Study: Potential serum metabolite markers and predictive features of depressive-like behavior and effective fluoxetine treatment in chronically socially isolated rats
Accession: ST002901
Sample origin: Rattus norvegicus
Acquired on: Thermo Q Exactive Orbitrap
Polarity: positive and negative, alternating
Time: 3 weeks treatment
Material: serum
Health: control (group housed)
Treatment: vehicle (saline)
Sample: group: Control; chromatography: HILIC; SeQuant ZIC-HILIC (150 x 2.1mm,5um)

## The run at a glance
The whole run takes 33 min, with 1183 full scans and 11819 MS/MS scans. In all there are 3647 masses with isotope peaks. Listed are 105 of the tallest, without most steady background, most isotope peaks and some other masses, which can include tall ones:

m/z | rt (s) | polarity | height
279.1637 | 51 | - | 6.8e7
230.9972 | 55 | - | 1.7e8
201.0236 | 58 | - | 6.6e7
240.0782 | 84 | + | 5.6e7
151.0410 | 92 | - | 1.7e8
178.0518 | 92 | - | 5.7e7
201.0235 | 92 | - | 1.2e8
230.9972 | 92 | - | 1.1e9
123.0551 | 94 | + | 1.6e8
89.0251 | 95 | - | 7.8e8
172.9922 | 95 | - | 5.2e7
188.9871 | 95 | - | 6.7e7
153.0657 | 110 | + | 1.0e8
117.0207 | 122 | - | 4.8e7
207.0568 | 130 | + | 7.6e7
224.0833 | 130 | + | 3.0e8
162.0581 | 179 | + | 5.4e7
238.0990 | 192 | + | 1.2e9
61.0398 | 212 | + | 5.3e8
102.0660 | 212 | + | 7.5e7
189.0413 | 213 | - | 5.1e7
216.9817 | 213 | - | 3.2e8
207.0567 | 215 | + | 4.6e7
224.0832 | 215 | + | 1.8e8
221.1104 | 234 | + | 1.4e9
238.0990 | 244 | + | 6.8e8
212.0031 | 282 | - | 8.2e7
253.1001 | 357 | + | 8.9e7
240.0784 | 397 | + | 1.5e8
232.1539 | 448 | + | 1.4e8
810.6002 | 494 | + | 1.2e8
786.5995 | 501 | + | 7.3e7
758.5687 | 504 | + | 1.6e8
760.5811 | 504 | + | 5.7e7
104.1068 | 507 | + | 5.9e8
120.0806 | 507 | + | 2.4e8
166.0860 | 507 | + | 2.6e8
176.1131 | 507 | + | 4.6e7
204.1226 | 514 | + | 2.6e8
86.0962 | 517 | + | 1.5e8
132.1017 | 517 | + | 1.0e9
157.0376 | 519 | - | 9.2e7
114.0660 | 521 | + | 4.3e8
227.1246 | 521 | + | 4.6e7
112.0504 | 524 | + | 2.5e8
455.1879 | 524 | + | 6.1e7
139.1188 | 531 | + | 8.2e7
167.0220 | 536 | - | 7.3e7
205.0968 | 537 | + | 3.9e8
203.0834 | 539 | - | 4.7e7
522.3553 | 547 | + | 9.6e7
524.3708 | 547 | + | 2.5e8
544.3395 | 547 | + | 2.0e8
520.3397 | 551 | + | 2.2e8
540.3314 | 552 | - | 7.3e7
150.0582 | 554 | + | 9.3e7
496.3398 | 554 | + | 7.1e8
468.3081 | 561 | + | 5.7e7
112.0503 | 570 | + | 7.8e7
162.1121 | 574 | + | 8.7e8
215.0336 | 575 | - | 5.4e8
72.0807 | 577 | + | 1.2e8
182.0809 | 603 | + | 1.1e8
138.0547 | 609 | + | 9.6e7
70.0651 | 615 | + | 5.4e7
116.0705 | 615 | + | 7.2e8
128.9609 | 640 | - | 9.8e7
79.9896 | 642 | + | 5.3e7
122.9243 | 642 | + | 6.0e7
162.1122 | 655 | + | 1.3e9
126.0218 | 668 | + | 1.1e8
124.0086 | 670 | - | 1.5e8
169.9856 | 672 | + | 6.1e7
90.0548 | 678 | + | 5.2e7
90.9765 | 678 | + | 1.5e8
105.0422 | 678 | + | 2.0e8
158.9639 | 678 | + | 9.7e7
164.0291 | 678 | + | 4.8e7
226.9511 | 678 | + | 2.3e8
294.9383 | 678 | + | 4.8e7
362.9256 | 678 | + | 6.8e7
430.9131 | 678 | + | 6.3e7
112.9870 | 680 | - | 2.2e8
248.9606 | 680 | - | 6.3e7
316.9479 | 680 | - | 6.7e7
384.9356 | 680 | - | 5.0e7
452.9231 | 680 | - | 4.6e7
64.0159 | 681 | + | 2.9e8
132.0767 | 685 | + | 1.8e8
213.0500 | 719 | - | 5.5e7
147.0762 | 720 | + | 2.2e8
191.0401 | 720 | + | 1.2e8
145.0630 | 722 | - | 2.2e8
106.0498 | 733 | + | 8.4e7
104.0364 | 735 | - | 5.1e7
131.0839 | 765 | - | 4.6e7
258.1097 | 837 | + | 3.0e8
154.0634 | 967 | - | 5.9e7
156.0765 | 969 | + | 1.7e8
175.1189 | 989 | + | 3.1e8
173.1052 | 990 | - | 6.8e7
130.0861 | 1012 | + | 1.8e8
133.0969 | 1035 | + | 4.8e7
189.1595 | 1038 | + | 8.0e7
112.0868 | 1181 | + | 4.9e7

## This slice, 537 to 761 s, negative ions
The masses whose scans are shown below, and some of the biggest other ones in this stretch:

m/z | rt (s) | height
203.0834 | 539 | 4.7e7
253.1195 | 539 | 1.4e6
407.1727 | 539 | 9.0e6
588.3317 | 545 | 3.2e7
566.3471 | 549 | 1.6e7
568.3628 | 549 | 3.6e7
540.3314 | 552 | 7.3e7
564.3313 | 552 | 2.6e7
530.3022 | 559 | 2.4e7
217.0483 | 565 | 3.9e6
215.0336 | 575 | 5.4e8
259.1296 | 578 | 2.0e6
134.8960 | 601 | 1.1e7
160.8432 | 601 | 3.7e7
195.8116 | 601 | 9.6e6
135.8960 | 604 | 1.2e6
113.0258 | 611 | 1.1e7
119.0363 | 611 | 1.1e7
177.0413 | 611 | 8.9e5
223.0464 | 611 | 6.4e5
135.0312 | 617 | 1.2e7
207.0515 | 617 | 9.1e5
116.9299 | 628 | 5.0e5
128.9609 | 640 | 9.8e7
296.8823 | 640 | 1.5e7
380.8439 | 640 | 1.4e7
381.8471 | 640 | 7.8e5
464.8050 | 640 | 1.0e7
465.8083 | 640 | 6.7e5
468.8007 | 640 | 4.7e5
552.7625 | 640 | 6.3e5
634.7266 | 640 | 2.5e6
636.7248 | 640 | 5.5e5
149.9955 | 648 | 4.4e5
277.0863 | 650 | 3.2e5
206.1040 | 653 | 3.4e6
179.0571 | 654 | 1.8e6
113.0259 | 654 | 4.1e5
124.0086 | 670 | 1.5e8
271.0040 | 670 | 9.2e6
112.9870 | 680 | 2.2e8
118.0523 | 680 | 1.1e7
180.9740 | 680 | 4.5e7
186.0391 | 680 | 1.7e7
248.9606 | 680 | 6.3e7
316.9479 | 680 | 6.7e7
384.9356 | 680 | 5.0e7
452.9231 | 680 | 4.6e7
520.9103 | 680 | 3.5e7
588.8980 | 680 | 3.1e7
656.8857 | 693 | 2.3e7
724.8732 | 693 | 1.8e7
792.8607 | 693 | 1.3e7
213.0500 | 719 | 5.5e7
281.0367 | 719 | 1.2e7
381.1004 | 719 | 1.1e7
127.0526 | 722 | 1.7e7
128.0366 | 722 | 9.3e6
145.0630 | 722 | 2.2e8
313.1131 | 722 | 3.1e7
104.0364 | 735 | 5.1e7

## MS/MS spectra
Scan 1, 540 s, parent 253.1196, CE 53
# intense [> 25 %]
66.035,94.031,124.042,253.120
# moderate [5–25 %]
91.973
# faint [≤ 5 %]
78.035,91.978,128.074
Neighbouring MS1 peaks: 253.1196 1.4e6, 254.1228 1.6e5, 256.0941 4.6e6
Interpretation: Unknown.

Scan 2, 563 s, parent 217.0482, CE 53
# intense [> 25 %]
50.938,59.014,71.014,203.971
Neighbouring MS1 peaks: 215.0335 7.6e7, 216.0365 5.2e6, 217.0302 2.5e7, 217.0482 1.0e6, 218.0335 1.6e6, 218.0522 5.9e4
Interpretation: Mannitol, OCC(O)C(O)C(O)C(O)CO or a close isomer (C6H14O6, [M+Cl]-). Likely class: Organooxygen compounds.
Assigned peaks: 71.014: C3H3O2-; 59.014: C2H3O2-

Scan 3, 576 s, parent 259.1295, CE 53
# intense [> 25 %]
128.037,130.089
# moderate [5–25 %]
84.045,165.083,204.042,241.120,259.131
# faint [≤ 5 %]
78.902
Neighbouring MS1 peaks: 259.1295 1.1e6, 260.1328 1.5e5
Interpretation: Composition C11H19N2O5-; not identified further. Likely class: Carboxylic acids and derivatives.
Assigned peaks: 259.131: C11H19N2O5- precursor; 241.120: C11H17N2O4- (loss of H2O); 130.089: C6H12NO2-; 128.037: C5H6NO3-; 84.045: C4H6NO-

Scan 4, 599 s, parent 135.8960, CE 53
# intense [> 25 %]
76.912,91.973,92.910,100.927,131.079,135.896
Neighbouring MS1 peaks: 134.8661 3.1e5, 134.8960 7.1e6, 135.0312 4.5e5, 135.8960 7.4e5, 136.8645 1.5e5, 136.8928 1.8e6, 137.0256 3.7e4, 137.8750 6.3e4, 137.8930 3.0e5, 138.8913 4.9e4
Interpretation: Reads as inorganic or metal-containing ion.

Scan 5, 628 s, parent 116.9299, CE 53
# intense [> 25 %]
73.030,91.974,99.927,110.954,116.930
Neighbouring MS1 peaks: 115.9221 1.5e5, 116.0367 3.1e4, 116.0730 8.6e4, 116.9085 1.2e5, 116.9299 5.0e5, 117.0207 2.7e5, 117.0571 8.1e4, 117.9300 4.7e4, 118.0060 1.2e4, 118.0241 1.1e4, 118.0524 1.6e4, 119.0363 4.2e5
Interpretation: Reads as inorganic or metal-containing ion. The spectrum may be mixed.

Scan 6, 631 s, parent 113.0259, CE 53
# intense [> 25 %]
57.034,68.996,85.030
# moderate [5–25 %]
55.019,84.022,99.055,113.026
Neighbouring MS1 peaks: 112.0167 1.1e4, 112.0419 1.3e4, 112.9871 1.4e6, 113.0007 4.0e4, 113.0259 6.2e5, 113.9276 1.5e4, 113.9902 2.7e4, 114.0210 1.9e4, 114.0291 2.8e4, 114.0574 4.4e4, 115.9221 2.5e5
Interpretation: Unassigned. The spectrum may be mixed.

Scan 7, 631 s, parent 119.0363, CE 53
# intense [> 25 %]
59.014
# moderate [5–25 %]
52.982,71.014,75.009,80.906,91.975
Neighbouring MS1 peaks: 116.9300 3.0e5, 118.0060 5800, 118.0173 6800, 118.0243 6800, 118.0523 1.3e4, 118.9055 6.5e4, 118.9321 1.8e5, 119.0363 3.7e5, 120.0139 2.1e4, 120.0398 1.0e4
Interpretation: Possibly a dimer of the ion at 59.014.

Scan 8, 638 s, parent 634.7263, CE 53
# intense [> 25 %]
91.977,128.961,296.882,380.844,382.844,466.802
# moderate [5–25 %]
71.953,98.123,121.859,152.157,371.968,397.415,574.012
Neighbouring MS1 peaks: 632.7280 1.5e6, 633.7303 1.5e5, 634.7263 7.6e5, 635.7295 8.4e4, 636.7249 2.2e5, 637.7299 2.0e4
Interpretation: Reads as inorganic or metal-containing ion.

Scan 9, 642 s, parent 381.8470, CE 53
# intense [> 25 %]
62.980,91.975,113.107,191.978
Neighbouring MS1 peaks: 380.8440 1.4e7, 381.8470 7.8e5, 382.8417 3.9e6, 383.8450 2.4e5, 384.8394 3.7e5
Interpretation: Reads as inorganic or metal-containing ion.

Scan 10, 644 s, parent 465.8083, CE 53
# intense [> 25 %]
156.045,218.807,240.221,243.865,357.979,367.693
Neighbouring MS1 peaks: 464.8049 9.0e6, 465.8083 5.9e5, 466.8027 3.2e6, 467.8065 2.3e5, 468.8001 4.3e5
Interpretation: Reads as inorganic or metal-containing ion.

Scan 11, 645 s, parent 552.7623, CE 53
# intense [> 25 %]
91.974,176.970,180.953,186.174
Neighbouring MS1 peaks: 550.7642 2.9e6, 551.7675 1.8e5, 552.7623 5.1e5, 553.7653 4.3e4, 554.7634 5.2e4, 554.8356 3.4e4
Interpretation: Reads as inorganic or metal-containing ion.

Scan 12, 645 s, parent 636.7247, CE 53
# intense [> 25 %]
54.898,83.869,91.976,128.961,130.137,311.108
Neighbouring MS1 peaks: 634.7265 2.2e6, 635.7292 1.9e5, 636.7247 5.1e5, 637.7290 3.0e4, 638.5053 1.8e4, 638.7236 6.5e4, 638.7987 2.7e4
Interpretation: Reads as inorganic or metal-containing ion.

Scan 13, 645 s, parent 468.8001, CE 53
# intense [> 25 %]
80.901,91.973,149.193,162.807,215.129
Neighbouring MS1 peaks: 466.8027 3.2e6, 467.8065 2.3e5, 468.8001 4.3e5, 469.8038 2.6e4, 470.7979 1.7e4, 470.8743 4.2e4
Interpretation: Reads as inorganic or metal-containing ion.

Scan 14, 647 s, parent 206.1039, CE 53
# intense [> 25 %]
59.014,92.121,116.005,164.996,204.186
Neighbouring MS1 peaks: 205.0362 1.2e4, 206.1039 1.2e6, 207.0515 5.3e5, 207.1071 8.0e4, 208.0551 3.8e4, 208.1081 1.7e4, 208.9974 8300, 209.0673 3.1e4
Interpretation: Tentative composition C8H16NO5-. A better scan would help confirm this. Much of the strong signal is not assigned to this ion.

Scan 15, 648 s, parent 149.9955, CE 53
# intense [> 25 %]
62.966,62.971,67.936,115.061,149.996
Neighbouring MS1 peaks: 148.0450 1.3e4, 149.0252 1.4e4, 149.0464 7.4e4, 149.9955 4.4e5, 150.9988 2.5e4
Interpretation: Reads as inorganic or metal-containing ion.

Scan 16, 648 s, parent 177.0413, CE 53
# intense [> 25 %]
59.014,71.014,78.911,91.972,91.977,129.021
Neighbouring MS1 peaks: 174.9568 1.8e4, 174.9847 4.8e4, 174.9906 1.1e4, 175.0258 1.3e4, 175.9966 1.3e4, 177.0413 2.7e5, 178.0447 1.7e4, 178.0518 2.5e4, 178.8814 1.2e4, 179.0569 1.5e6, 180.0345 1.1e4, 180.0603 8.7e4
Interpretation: Tentative composition C7H5N4O2-.

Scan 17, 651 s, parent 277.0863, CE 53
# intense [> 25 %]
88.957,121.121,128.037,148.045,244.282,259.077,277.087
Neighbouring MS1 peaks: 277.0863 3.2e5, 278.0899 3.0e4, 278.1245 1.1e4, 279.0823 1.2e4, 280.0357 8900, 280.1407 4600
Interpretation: Composition C10H17N2O5S-; not identified further. A better scan would help confirm this.
Assigned peaks: 277.087: C10H17N2O5S- precursor; 259.077: C10H15N2O4S- (loss of H2O); 148.045: C5H10NO2S-; 128.037: C5H6NO3-

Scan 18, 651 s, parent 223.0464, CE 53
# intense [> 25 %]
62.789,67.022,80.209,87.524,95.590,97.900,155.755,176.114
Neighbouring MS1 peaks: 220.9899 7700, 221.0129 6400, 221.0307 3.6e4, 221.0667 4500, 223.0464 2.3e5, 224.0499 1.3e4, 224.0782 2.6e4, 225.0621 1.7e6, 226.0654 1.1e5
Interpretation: Tentative composition C8H7N4O4-. This ion alone may not settle the call. Much of the strong signal is not assigned to this ion.

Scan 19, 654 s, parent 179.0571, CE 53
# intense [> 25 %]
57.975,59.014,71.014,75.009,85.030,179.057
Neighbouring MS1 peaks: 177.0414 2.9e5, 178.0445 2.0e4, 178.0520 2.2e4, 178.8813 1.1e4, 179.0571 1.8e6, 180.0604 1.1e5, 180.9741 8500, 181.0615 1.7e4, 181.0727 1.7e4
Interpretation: Tentative composition C7H7N4O2-. A better scan would help confirm this.
Assigned peaks: 179.057: C7H7N4O2- precursor; 85.030: C4H5O2- (loss of C3H2N4); 71.014: C3H3O2-; 59.014: C2H3O2-

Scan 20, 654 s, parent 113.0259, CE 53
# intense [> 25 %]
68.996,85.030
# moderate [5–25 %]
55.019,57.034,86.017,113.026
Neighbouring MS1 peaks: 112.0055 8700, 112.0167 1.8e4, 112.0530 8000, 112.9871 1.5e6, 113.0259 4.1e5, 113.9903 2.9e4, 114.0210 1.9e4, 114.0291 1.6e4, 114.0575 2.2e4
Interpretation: Unassigned. The spectrum may be mixed.

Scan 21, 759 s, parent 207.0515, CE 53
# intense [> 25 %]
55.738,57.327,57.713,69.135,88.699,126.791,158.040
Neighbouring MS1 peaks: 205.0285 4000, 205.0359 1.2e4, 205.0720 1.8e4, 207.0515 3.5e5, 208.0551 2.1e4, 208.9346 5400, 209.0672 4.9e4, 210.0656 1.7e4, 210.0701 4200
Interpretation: Tentative composition C7H11O7-. A better scan would help confirm this. Much of the strong signal is not assigned to this ion.

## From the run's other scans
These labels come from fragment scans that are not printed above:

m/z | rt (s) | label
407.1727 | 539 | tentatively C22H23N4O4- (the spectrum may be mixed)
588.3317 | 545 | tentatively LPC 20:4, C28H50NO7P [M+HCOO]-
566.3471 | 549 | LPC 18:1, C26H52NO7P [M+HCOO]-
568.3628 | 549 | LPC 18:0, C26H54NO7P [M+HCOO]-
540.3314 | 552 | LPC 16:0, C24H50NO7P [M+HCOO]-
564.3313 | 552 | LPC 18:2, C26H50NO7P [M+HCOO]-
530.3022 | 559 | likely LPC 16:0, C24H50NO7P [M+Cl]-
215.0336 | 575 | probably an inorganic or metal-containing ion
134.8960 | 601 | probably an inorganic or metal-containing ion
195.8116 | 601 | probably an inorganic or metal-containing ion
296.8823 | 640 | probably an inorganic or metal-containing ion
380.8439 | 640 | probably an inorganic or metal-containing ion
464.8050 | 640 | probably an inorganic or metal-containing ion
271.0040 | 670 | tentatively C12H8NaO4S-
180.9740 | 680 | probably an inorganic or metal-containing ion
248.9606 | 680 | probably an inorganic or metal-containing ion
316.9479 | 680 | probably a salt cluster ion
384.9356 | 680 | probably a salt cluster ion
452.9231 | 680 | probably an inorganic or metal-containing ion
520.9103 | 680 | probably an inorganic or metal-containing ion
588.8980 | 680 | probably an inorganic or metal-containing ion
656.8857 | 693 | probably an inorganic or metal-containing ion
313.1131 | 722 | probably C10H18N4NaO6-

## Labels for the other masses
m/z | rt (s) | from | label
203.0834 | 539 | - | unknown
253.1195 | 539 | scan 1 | unknown
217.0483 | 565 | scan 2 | Mannitol or an isomer, C6H14O6 [M+Cl]-
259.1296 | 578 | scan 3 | C11H19N2O5-
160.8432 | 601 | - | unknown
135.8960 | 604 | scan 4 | probably an inorganic or metal-containing ion
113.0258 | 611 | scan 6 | unknown
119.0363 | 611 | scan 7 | unknown
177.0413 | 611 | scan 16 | tentatively C7H5N4O2-
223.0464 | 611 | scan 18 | tentatively C8H7N4O4- (the spectrum may be mixed)
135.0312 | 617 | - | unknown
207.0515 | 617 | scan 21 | tentatively C7H11O7- (the spectrum may be mixed)
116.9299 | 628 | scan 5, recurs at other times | probably an inorganic or metal-containing ion (perhaps background, or a peak's tail)
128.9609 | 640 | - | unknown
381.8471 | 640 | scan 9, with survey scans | probably an isotope peak of 380.8439
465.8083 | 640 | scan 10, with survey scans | probably an isotope peak of 464.8050
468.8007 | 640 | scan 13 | probably an inorganic or metal-containing ion
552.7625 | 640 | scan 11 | probably an inorganic or metal-containing ion
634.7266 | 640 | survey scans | probably an isotope peak of 632.7283
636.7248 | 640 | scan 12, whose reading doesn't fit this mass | unknown
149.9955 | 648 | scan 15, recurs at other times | probably an inorganic or metal-containing ion (perhaps background, or a peak's tail)
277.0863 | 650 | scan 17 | probably C10H17N2O5S-
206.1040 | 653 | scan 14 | tentatively C8H16NO5- (the spectrum may be mixed)
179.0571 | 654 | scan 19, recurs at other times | tentatively C7H7N4O2- (perhaps background, or a peak's tail)
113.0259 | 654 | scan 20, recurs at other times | unknown (perhaps background, or a peak's tail)
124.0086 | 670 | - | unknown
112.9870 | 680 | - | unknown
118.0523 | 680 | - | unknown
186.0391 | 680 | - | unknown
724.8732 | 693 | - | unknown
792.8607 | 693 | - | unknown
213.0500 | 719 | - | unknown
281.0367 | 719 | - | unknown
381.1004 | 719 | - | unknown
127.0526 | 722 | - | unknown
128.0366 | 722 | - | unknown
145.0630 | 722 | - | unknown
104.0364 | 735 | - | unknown